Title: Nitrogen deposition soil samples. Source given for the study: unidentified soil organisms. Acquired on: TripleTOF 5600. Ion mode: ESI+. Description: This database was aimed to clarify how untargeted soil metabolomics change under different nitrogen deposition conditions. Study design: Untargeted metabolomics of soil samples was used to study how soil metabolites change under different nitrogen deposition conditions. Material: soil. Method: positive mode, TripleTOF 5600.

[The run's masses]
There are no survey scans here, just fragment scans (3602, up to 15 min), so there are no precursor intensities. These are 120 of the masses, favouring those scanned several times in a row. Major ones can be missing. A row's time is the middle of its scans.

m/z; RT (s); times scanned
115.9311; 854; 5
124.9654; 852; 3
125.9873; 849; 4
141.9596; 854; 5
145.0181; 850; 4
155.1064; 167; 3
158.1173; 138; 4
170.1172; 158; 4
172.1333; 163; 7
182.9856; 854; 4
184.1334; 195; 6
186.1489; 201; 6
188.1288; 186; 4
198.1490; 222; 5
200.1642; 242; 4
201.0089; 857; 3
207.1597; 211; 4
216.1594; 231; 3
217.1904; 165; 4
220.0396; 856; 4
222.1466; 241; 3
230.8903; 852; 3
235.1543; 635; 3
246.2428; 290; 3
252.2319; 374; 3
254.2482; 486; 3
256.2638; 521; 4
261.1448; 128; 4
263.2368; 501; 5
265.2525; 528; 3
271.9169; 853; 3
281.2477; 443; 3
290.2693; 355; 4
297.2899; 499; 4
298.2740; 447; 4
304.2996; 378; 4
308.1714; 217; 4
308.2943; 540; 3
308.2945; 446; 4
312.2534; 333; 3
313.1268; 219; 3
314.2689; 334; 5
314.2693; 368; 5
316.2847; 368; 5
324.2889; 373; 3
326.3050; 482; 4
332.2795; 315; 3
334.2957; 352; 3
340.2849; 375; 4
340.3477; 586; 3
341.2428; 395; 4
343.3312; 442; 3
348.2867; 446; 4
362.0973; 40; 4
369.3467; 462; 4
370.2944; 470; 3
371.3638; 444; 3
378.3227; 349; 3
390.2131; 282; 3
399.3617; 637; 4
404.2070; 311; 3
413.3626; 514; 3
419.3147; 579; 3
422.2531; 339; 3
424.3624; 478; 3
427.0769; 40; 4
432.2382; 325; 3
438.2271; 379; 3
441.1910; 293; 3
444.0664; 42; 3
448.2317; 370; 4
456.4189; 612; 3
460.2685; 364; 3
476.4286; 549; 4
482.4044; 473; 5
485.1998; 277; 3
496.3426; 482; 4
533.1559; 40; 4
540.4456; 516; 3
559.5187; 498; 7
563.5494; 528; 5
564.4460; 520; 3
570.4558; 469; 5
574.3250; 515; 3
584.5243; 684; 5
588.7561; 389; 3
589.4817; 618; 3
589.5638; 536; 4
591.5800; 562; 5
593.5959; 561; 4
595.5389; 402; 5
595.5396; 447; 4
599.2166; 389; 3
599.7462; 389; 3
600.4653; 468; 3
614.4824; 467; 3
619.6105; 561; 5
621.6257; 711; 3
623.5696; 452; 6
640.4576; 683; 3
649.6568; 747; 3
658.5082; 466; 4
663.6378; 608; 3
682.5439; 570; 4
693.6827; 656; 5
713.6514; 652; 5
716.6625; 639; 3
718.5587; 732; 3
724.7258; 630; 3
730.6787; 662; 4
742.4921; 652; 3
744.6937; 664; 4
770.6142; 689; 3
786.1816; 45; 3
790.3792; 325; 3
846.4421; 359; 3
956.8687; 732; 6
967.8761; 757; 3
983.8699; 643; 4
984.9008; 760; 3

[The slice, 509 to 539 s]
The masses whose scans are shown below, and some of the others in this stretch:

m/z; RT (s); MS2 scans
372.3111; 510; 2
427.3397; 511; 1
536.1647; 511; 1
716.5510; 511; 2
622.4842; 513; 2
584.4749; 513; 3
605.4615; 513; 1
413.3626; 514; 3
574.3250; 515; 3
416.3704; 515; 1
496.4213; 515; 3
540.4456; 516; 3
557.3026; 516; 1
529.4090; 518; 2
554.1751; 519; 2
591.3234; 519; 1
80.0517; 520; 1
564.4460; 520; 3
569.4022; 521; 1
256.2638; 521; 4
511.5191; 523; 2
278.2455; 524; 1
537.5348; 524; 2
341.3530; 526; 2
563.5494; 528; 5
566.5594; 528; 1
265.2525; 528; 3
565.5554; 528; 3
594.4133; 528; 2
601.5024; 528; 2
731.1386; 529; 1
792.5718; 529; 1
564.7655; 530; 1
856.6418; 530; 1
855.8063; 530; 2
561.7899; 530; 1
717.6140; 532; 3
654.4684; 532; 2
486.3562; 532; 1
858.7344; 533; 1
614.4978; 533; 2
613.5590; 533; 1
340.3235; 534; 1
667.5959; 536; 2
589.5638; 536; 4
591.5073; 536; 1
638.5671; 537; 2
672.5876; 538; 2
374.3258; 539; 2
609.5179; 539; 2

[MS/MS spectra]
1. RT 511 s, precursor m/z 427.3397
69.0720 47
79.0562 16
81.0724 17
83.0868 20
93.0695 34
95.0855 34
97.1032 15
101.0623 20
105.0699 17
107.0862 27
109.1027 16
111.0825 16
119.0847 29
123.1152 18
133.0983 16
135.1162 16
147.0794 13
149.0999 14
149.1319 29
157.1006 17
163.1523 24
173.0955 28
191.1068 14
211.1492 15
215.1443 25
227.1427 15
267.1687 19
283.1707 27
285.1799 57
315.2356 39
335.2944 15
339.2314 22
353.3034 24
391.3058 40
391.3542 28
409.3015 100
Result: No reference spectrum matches. No formula scored well. By mass alone: 109.1027 C8H13+, 107.0862 C8H11+, 83.0868 C6H11+.

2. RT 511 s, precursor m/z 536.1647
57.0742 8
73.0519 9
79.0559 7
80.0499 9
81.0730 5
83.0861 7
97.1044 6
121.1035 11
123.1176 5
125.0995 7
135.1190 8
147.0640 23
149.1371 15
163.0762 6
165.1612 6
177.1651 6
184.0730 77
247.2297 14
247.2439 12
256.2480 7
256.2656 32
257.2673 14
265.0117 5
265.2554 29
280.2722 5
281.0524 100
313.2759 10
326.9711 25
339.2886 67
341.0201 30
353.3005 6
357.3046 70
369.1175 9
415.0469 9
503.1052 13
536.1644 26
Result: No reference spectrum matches. No formula scored well. By mass alone: 83.0861 C6H11+, 80.0499 C5H6N+.

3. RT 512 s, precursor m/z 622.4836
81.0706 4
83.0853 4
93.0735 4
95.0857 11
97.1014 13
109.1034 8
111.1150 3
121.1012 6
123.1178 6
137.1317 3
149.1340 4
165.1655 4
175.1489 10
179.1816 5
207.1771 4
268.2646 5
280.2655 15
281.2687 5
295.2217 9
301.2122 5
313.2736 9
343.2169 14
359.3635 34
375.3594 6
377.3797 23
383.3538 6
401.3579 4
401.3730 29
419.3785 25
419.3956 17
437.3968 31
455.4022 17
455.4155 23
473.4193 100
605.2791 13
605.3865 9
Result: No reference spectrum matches. No formula scored well. By mass alone: 123.1178 C9H15+, 97.1014 C7H13+, 95.0857 C7H11+.

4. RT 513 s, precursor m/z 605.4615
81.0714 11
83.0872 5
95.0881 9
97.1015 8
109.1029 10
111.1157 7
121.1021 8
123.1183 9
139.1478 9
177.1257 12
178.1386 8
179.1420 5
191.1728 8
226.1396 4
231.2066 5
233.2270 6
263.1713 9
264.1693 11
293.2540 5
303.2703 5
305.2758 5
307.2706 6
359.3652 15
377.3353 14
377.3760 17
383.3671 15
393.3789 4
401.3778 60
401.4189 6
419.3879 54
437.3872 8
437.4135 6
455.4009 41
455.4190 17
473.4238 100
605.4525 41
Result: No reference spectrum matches. No formula scored well. Mass differences fit C5H8O4 to 473.4238. By mass alone: 139.1478 C10H19+, 123.1183 C9H15+, 121.1021 C9H13+, 111.1157 C8H15+, 97.1015 C7H13+, 81.0714 C6H9+.

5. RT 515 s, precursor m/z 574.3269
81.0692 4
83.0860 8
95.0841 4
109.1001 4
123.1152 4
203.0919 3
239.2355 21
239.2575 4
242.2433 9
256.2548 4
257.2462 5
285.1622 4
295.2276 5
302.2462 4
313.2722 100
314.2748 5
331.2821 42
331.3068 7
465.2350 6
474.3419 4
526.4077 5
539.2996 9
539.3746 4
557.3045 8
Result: C25H52NO11S+; most likely C25H48O11S as [M+NH4]+. No structure assigned. Likely class: Glycerolipids.
Peak assignments:
- 83.0860 C6H11+
- 239.2355 C16H31O+
- 257.2462 C16H33O2+
- 285.1622 C22H21+
- 295.2276 C18H31O3+
- 302.2462 C20H32NO+
- 313.2722 C19H37O3+
- 331.2821 C19H39O4+
- 557.3045 C25H49O11S+ loss of NH3

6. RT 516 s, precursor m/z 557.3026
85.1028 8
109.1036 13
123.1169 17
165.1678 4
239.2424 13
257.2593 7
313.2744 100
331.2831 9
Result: Comes out with scan 5, and the two masses fit one molecule, C25H48O11S, as [M+NH4]+ there and [M+H]+ here. A weak lead: SQMG 16:0, C25H48O11S, [M+H]+.
Peak assignments:
- 85.1028 C6H13+
- 123.1169 C9H15+
- 313.2744 C19H37O3+
- 331.2831 C19H39O4+

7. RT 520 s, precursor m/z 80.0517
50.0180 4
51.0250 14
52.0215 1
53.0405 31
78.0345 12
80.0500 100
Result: Ion formula C5H6N+; adduct and structure open.

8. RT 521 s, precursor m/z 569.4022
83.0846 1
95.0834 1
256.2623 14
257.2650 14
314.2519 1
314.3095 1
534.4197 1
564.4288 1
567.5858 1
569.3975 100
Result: Ion formula C30H58NaO8+; adduct and structure open. Another ion of the same compound would help confirm this.

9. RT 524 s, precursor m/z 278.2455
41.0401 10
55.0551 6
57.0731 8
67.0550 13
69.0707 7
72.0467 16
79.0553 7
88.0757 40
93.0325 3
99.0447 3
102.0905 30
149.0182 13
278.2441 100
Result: [M+Na]+ of C16H33NO; probably Palmitamide, CCCCCCCCCCCCCCCC(N)=O or a near isomer. Likely class: Fatty Acyls. Another ion of the same compound would help confirm this.
Peak assignments:
- 41.0401 C3H5+
- 55.0551 C4H7+
- 67.0550 C5H7+
- 69.0707 C5H9+
- 79.0553 C6H7+
- 88.0757 C4H10NO+
- 102.0905 C5H12NO+
- 278.2441 precursor

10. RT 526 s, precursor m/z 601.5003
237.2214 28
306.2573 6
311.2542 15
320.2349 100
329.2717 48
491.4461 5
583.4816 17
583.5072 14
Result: Best ion formula, uncertain: C35H69O7+.
Peak assignments:
- 237.2214 C16H29O+
- 329.2717 C19H37O4+
- 491.4461 C32H59O3+

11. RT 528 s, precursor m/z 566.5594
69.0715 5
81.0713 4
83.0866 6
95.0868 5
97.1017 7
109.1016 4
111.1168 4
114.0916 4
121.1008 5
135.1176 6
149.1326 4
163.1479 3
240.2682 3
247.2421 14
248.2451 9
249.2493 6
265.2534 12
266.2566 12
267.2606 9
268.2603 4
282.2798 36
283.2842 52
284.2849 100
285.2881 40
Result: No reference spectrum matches. No formula scored well. By mass alone: 135.1176 C10H15+, 97.1017 C7H13+, 95.0868 C7H11+, 83.0866 C6H11+.

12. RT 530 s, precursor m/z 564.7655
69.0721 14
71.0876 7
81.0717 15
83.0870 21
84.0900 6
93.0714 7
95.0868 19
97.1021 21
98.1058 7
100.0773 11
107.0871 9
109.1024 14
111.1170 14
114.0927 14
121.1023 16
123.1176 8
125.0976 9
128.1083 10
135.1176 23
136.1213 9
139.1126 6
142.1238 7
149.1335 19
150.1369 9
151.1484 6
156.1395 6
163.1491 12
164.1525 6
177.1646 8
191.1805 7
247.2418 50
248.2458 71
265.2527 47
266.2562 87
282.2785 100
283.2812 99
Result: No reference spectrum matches. No formula scored well. By mass alone: 163.1491 C12H19+, 156.1395 C9H18NO+, 151.1484 C11H19+, 149.1335 C11H17+, 142.1238 C8H16NO+, 135.1176 C10H15+, 128.1083 C7H14NO+, 125.0976 C8H13O+, 123.1176 C9H15+, 121.1023 C9H13+, 114.0927 C6H12NO+, 111.1170 C8H15+, 109.1024 C8H13+, 107.0871 C8H11+, 100.0773 C5H10NO+, 97.1021 C7H13+, 95.0868 C7H11+, 93.0714 C7H9+, 83.0870 C6H11+.

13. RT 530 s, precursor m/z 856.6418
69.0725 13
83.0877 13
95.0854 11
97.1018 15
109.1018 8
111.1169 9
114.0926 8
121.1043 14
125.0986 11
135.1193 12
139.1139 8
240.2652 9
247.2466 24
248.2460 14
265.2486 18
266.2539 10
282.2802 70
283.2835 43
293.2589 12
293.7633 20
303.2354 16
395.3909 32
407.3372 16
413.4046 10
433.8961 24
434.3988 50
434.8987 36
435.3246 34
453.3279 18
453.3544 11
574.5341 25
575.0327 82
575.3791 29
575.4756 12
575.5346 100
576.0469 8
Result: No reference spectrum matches. No formula scored well. By mass alone: 114.0926 C6H12NO+, 111.1169 C8H15+, 109.1018 C8H13+, 97.1018 C7H13+.

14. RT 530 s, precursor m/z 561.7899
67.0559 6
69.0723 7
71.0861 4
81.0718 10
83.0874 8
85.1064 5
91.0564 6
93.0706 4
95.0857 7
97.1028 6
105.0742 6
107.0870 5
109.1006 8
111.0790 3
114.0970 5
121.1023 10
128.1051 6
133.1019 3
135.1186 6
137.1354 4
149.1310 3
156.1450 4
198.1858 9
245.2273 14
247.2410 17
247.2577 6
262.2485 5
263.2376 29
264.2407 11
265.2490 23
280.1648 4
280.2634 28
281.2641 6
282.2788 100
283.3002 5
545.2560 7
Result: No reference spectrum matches. No formula scored well. By mass alone: 121.1023 C9H13+, 107.0870 C8H11+, 97.1028 C7H13+, 95.0857 C7H11+.

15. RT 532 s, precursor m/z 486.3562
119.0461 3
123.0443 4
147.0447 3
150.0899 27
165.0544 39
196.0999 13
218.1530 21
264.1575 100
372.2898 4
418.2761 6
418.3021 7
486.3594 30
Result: [M+H]+ of C30H47NO4, probably Melearoride A, CCCCCC1CCC(C)CCCCC(=O)N(C)C(Cc2ccc(OCC=C(C)C)cc2)C(=O)O1.
Possible structures for C30H47NO4 [M+H]+ (probability):
- Melearoride A, CCCCCC1CCC(C)CCCCC(=O)N(C)C(Cc2ccc(OCC=C(C)C)cc2)C(=O)O1 74%
- not listed 26%
Peak assignments:
- 123.0443 C7H7O2+
- 150.0899 C9H12NO+
- 165.0544 C9H9O3+
- 218.1530 C14H20NO+
- 264.1575 C15H22NO3+
- 372.2898 C24H38NO2+
- 486.3594 precursor

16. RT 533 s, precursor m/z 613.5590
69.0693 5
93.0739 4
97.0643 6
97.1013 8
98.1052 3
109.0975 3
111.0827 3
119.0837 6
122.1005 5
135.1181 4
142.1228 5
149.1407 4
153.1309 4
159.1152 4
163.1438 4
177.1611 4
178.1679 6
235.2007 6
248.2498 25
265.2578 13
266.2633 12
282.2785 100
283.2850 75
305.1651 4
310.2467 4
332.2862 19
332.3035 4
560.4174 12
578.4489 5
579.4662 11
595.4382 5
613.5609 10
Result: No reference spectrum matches. No formula scored well. By mass alone: 97.1013 C7H13+, 69.0693 C5H9+.

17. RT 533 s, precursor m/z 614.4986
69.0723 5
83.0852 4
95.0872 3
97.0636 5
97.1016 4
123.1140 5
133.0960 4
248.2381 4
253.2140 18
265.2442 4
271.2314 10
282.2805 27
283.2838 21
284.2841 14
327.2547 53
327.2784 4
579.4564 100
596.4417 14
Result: Ion formula C35H68NO7+; adduct and structure open.

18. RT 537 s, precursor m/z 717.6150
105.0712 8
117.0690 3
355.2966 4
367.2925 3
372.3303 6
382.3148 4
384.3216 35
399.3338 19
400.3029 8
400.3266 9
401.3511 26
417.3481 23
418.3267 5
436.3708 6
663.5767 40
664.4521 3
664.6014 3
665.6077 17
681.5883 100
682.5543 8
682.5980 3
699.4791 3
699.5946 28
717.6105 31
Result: C44H81N2O5+; most likely C44H80N2O5 as [M+H]+. No structure assigned.
Peak assignments:
- 105.0712 C8H9+
- 400.3029 C22H42NO5+
- 401.3511 C26H45N2O+
- 417.3481 C26H45N2O2+
- 663.5767 C44H75N2O2+ loss of 3 H2O
- 681.5883 C44H77N2O3+ loss of 2 H2O
- 717.6105 precursor

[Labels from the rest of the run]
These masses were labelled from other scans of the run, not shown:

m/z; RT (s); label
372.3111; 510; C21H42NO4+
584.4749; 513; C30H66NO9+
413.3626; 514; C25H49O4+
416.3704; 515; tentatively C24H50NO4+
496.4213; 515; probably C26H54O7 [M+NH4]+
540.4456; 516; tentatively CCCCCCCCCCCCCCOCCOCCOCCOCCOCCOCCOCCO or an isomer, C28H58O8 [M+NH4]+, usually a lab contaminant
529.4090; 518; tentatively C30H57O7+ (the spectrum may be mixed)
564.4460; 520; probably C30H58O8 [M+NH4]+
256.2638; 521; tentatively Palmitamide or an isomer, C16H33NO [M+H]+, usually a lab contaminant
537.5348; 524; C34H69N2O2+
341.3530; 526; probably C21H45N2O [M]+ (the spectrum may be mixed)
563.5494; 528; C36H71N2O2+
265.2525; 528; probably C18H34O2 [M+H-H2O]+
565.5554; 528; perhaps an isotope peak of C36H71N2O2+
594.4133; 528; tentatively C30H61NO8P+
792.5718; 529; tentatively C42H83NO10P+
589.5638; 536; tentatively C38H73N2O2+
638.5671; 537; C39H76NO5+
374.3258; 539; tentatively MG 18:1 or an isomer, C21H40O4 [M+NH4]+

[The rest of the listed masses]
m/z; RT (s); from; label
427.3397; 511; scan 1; unlabelled
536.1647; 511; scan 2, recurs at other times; unlabelled (perhaps background, or a peak's tail)
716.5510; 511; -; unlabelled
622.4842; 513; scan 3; unlabelled
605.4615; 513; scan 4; unlabelled
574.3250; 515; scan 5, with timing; probably [M+NH4]+ of the molecule that gives 557.3026 (tentatively SQMG 16:0)
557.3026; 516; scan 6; tentatively SQMG 16:0, C25H48O11S [M+H]+
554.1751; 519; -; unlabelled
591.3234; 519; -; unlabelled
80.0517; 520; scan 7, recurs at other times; probably C5H6N+ (perhaps background, or a peak's tail)
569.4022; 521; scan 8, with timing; probably [M+Na]+ of the molecule that gives 564.4460 (C30H58O8)
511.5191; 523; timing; probably [2M+H]+ of the molecule that gives 256.2638 (tentatively Palmitamide or an isomer), usually a lab contaminant
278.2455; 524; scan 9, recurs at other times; likely Palmitamide or an isomer, C16H33NO [M+Na]+, usually a lab contaminant (perhaps background, or a peak's tail)
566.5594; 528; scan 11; unlabelled
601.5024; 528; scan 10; tentatively C35H69O7+
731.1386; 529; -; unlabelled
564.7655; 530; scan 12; unlabelled
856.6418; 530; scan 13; unlabelled
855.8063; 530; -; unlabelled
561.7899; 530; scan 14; unlabelled
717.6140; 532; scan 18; probably C44H80N2O5 [M+H]+
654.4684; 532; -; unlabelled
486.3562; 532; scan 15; likely Melearoride A, C30H47NO4 [M+H]+
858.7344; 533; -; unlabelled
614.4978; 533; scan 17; probably C35H68NO7+
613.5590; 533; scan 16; unlabelled
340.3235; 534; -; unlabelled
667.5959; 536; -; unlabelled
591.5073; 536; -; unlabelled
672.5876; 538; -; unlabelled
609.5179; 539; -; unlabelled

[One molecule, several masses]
- At 516 s, 2 masses probably come from one molecule, tentatively SQMG 16:0 (C25H48O11S): 557.3026 [M+H]+ and 574.3250 [M+NH4]+.
- At 520 s, 2 masses probably come from one molecule, C30H58O8: 564.4460 [M+NH4]+ and 569.4022 [M+Na]+.
- At 521 s, 2 masses probably come from one molecule, tentatively Palmitamide or an isomer (C16H33NO), usually a lab contaminant: 256.2638 [M+H]+ and 511.5191 [2M+H]+.